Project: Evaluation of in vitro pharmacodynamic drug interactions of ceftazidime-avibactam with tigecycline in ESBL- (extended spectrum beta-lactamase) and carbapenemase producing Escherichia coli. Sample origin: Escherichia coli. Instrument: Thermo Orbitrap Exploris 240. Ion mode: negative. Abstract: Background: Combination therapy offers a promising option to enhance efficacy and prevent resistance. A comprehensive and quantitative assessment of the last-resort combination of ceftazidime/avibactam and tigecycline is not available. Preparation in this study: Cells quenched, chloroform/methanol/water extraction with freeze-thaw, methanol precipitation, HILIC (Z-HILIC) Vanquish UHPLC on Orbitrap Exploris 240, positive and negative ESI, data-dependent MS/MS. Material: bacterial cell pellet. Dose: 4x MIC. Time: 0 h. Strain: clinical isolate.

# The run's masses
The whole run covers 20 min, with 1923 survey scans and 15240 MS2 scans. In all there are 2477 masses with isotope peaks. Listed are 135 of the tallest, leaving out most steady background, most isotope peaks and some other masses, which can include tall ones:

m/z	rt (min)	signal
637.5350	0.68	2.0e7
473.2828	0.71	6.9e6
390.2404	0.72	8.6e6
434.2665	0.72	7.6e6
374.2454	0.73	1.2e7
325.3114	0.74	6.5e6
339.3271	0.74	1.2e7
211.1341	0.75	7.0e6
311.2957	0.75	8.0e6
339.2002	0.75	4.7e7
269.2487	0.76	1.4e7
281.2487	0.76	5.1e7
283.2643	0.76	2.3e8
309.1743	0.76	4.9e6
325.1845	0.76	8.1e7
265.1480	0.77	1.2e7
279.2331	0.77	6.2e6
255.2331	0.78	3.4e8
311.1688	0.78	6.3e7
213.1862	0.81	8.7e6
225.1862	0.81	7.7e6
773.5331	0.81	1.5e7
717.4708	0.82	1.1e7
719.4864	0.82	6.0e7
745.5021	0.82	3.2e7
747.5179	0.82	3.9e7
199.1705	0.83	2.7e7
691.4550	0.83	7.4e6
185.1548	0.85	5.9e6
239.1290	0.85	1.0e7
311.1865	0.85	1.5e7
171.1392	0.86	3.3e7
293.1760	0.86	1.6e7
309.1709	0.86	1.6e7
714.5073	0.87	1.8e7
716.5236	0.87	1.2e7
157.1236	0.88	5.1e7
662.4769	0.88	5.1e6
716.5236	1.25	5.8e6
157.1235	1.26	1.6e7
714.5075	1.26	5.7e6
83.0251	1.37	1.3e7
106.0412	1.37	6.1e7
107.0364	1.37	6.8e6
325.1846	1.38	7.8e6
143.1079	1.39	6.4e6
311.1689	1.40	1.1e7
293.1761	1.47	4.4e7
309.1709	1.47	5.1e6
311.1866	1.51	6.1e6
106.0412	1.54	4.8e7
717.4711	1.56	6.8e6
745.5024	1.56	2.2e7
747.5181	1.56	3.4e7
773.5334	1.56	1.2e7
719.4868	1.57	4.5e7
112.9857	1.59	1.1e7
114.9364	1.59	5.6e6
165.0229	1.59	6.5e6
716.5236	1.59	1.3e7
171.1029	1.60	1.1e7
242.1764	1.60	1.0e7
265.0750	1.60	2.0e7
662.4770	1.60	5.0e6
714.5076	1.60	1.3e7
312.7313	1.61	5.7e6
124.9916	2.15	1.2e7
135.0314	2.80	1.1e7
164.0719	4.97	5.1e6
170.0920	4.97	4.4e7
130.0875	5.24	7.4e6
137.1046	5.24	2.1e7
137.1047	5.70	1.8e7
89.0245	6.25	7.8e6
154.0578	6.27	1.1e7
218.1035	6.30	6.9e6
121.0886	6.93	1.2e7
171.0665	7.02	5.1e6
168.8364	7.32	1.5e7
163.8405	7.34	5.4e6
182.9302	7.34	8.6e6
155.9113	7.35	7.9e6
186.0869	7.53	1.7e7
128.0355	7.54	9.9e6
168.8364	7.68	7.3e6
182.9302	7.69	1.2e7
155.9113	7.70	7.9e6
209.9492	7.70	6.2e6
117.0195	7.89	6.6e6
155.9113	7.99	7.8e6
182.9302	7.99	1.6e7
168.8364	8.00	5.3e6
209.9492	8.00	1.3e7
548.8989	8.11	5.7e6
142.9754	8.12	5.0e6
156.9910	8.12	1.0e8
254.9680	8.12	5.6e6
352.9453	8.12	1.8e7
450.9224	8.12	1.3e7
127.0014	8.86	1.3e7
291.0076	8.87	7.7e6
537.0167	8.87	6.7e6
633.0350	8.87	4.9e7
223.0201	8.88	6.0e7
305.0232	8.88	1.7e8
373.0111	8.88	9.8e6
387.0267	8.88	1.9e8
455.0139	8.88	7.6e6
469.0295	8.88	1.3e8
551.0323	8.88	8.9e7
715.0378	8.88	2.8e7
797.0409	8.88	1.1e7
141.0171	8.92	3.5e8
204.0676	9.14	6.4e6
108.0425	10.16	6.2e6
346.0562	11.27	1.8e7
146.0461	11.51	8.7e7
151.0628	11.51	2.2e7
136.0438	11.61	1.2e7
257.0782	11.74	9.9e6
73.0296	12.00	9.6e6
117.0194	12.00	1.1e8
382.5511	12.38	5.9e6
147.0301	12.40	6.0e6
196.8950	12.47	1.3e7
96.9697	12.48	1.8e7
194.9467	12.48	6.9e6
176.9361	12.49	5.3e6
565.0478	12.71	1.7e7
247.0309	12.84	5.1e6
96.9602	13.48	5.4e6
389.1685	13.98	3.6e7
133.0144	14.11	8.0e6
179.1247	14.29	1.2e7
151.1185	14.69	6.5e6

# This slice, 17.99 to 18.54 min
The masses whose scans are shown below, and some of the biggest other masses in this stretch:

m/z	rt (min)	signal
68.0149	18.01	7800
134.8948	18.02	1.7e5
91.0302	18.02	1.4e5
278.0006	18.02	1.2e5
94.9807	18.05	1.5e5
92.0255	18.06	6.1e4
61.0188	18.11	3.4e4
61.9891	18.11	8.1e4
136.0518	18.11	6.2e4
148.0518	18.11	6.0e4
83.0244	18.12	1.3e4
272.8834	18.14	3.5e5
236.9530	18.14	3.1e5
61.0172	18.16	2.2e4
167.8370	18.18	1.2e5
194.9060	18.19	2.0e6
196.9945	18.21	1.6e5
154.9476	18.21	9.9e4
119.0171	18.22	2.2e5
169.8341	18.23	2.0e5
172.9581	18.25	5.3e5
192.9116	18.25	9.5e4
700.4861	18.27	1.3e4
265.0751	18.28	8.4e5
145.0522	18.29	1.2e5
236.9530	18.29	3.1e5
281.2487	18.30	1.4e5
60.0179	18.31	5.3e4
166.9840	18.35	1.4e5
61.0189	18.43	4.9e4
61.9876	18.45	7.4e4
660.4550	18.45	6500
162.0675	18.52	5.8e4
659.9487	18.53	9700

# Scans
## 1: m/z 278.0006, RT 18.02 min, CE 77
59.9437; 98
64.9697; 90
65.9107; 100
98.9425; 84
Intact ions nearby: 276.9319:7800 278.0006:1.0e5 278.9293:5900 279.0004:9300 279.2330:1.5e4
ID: Likely inorganic or metal-containing ion. Estimated probability 0.65.

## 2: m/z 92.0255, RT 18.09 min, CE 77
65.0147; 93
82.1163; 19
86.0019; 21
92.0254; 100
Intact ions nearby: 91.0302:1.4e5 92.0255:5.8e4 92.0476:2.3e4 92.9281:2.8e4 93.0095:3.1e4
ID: Likely formula C4H3N3 ([M-H]-, ion C4H2N3-). Estimated probability 0.91.
Fragment ions: 65.0147: C3HN2-; 92.0254: precursor
Chance of each structure for C4H3N3 [M-H]-: 2-(aminomethylidene)propanedinitrile, N#CC(C#N)=CN 14%; 1H-pyrazole-3-carbonitrile, N#Cc1cc[nH]n1 3%; not listed 83%

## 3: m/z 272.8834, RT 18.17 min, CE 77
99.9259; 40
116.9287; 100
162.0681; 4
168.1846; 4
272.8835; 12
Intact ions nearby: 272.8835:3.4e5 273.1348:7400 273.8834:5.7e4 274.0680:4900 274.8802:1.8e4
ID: Likely inorganic or metal-containing ion. Estimated probability 0.65.

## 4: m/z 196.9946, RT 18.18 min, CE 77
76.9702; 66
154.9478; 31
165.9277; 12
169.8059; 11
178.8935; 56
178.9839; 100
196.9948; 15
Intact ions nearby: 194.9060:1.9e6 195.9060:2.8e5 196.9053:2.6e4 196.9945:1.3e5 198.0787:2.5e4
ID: Likely inorganic or metal-containing ion. Estimated probability 0.80.

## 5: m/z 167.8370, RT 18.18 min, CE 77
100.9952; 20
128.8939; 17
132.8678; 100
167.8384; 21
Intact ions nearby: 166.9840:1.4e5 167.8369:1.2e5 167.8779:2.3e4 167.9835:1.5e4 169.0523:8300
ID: Likely inorganic or metal-containing ion. A better scan would help confirm this. Estimated probability 0.78.

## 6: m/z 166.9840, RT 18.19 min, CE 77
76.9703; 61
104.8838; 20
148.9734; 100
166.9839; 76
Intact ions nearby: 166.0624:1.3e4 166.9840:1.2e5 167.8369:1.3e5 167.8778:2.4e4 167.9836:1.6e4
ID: Best ion formula, uncertain: C4H7O3S2-. A better scan would help confirm this. Estimated probability 0.88.
Fragment ions: 76.9703: CHO2S-; 148.9734: C4H5O2S2-; 166.9839: precursor
Chance of each structure for C4H8O3S2 [M-H]-: 2,3-bis(sulfanyl)oxolane-2,4-diol, OC1COC(O)(S)C1S 5%; CSS(=O)(=O)C=CCO (in silico) 4%; 2-hydroxy-2-(2-sulfanylethylsulfanyl)acetic acid, O=C(O)C(O)SCCS 3%; not listed 88%

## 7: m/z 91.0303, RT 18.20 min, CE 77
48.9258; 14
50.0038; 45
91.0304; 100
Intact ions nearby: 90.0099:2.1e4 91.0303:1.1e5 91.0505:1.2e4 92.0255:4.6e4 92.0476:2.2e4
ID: Likely formula C5H4N2 ([M-H]-, ion C5H3N2-). A better scan would help confirm this. Estimated probability 0.88.
Fragment ions: 50.0038: C3N-; 91.0304: precursor
Chance of each structure for C5H4N2 [M-H]-: Pyrrole-2-carbonitrile, N#Cc1ccc[nH]1 36%; 1H-pyrrole-3-carbonitrile, N#Cc1cc[nH]c1 7%; not listed 57%

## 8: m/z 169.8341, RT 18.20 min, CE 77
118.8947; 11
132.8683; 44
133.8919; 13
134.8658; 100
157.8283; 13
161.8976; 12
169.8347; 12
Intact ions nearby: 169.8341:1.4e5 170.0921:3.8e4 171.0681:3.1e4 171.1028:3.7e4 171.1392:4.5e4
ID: Likely inorganic or metal-containing ion. Estimated probability 0.65.

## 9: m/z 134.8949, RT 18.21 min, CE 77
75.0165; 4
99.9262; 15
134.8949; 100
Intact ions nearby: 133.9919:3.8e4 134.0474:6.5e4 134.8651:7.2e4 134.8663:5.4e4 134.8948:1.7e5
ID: Likely inorganic or metal-containing ion. A better scan would help confirm this. Estimated probability 0.78.

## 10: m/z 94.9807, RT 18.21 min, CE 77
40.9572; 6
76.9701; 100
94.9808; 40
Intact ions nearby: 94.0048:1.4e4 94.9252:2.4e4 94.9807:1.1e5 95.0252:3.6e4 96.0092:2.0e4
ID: The ion is CH3O3S-. A better scan would help confirm this. Estimated probability 0.98.
Fragment ions: 76.9701: CHO2S-; 94.9808: precursor
Chance of each structure for CH4O3S [M-H]-: Methanesulfonic acid, CS(=O)(=O)O 26%; C=S(=O)(O)O 6%; hydroxymethanesulfinic acid, O=S(O)CO 3%; not listed 65%

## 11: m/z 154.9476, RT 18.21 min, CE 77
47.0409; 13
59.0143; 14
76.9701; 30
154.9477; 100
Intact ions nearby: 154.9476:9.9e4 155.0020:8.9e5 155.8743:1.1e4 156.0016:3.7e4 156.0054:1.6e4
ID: Best ion formula, uncertain: C2H3O4S2-. A better scan would help confirm this. Estimated probability 0.82. The spectrum may be mixed.
Fragment ions: 59.0143: C2H3O2-; 76.9701: CHO2S-; 154.9477: precursor

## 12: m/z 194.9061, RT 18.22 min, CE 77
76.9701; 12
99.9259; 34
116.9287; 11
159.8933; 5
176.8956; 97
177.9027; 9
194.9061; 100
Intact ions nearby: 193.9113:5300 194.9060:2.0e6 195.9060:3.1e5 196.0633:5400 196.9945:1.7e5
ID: Likely inorganic or metal-containing ion. Estimated probability 0.80.

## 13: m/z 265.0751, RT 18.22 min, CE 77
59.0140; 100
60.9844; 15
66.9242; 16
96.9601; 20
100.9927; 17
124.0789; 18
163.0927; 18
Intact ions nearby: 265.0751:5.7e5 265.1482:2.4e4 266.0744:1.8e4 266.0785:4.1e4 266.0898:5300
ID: The ion is C10H17O6S-. A better scan would help confirm this. Estimated probability 0.90.
Fragment ions: 59.0140: C2H3O2-; 96.9601: HO4S-

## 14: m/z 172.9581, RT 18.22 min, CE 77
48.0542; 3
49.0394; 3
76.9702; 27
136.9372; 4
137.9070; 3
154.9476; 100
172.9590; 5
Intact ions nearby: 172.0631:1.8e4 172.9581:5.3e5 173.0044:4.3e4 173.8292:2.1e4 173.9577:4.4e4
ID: Best ion formula, uncertain: C2H5O5S2-. A better scan would help confirm this. Estimated probability 0.77.
Fragment ions: 76.9702: CHO2S-; 136.9372: C2HO3S2-; 154.9476: C2H3O4S2-; 172.9590: precursor

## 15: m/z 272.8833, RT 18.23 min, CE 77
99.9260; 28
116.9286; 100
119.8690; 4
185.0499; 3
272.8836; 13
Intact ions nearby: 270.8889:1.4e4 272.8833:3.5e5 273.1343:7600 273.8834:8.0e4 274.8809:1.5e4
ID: Likely inorganic or metal-containing ion. Estimated probability 0.65.

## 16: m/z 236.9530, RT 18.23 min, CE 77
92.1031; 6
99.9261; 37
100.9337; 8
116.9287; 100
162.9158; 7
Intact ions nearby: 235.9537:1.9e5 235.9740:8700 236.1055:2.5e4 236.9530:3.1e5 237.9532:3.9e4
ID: Likely inorganic or metal-containing ion. A better scan would help confirm this. Estimated probability 0.78.

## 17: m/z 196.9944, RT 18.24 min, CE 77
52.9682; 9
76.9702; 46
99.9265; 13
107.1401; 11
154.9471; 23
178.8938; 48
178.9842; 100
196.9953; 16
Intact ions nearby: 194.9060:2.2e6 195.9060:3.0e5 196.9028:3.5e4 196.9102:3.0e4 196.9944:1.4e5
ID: Likely inorganic or metal-containing ion. Estimated probability 0.80.

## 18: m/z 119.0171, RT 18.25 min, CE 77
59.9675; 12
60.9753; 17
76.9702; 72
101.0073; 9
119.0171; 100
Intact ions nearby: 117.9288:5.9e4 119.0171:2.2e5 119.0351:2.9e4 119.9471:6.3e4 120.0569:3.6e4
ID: Best ion formula, uncertain: C4H7O2S-. Estimated probability 0.51.
Fragment ions: 60.9753: CHOS-; 76.9702: CHO2S-; 101.0073: C4H5OS-; 119.0171: precursor

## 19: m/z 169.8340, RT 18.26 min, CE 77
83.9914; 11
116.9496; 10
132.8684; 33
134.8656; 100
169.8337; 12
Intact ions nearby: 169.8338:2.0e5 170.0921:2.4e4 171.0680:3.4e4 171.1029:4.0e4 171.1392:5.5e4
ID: Likely inorganic or metal-containing ion. A better scan would help confirm this. Estimated probability 0.78.

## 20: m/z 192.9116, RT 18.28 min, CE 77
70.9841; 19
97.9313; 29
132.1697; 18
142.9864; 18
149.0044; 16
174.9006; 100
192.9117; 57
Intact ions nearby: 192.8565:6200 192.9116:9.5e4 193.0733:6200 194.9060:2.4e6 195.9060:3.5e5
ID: Likely inorganic or metal-containing ion. Estimated probability 0.65.

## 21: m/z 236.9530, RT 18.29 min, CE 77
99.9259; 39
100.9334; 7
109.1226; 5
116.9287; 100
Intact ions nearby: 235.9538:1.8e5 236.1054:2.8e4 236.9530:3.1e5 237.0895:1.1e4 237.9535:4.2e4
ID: Likely inorganic or metal-containing ion. A better scan would help confirm this. Estimated probability 0.78.

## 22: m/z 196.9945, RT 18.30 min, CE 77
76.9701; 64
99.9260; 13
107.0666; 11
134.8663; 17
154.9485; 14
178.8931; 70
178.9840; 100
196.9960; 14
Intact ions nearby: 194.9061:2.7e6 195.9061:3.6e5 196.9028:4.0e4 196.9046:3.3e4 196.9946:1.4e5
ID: Likely inorganic or metal-containing ion. Estimated probability 0.80.

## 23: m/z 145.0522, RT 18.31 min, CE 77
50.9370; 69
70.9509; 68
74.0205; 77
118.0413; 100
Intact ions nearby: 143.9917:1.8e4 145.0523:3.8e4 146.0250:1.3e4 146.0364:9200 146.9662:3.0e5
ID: Likely formula C7H6N4 ([M-H]-, ion C7H5N4-). Some main peaks are unassigned, so the spectrum may be mixed.

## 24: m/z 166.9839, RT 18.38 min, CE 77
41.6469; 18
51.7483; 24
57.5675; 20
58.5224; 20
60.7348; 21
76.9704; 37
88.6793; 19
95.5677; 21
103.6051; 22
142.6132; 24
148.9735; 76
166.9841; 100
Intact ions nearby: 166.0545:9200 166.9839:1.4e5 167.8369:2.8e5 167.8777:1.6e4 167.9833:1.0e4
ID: Likely inorganic or metal-containing ion. Estimated probability 0.80.

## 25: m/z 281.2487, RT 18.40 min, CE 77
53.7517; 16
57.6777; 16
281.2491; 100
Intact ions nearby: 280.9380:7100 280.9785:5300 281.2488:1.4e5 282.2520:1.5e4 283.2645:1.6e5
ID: The ion is C18H33O2-. A better scan would help confirm this.

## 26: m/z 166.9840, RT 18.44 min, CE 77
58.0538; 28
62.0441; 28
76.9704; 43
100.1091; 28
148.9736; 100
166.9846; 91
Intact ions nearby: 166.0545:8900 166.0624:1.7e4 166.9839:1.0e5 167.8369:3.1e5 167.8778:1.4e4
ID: Best ion formula, uncertain: C4H7O3S2-. A better scan would help confirm this. Estimated probability 0.86.
Fragment ions: 76.9704: CHO2S-; 148.9736: C4H5O2S2-; 166.9846: precursor

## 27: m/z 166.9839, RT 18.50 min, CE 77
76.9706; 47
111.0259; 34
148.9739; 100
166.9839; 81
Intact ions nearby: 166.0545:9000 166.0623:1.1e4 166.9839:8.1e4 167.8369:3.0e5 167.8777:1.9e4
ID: Best ion formula, uncertain: C4H7O3S2-. A better scan would help confirm this. Estimated probability 0.85.
Fragment ions: 76.9706: CHO2S-; 148.9739: C4H5O2S2-; 166.9839: precursor

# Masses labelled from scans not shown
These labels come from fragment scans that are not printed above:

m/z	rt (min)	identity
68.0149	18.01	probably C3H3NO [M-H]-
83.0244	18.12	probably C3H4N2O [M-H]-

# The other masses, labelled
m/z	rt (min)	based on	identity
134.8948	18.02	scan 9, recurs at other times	probably an inorganic or metal-containing ion (perhaps background, or a peak's tail)
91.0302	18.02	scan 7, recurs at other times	probably C5H4N2 [M-H]- (perhaps background, or a peak's tail)
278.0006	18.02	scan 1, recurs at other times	probably an inorganic or metal-containing ion (perhaps background, or a peak's tail)
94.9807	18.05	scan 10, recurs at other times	probably CH3O3S- (perhaps background, or a peak's tail)
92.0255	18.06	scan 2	probably C4H3N3 [M-H]-
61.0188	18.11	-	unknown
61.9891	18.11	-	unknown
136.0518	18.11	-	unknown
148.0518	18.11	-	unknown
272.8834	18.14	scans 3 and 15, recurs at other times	probably an inorganic or metal-containing ion (perhaps background, or a peak's tail)
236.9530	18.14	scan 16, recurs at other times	probably an inorganic or metal-containing ion (perhaps background, or a peak's tail)
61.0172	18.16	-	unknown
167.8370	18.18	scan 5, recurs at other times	probably an inorganic or metal-containing ion (perhaps background, or a peak's tail)
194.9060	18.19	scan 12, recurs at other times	probably an inorganic or metal-containing ion (perhaps background, or a peak's tail)
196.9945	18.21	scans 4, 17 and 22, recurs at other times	probably an inorganic or metal-containing ion (perhaps background, or a peak's tail)
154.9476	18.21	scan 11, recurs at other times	tentatively C2H3O4S2- (the spectrum may be mixed) (perhaps background, or a peak's tail)
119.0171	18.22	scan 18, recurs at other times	tentatively C4H7O2S- (perhaps background, or a peak's tail)
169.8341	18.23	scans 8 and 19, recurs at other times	probably an inorganic or metal-containing ion (perhaps background, or a peak's tail)
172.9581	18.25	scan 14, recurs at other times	tentatively C2H5O5S2- (perhaps background, or a peak's tail)
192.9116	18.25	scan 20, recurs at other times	probably an inorganic or metal-containing ion (perhaps background, or a peak's tail)
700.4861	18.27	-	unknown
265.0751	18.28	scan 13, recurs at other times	probably C10H17O6S- (perhaps background, or a peak's tail)
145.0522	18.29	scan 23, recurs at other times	probably C7H6N4 [M-H]- (the spectrum may be mixed) (perhaps background, or a peak's tail)
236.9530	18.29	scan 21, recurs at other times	probably an inorganic or metal-containing ion (perhaps background, or a peak's tail)
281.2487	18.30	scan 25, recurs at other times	probably C18H33O2- (perhaps background, or a peak's tail)
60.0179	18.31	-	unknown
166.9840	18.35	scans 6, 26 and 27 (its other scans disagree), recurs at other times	tentatively C4H7O3S2- (perhaps background, or a peak's tail)
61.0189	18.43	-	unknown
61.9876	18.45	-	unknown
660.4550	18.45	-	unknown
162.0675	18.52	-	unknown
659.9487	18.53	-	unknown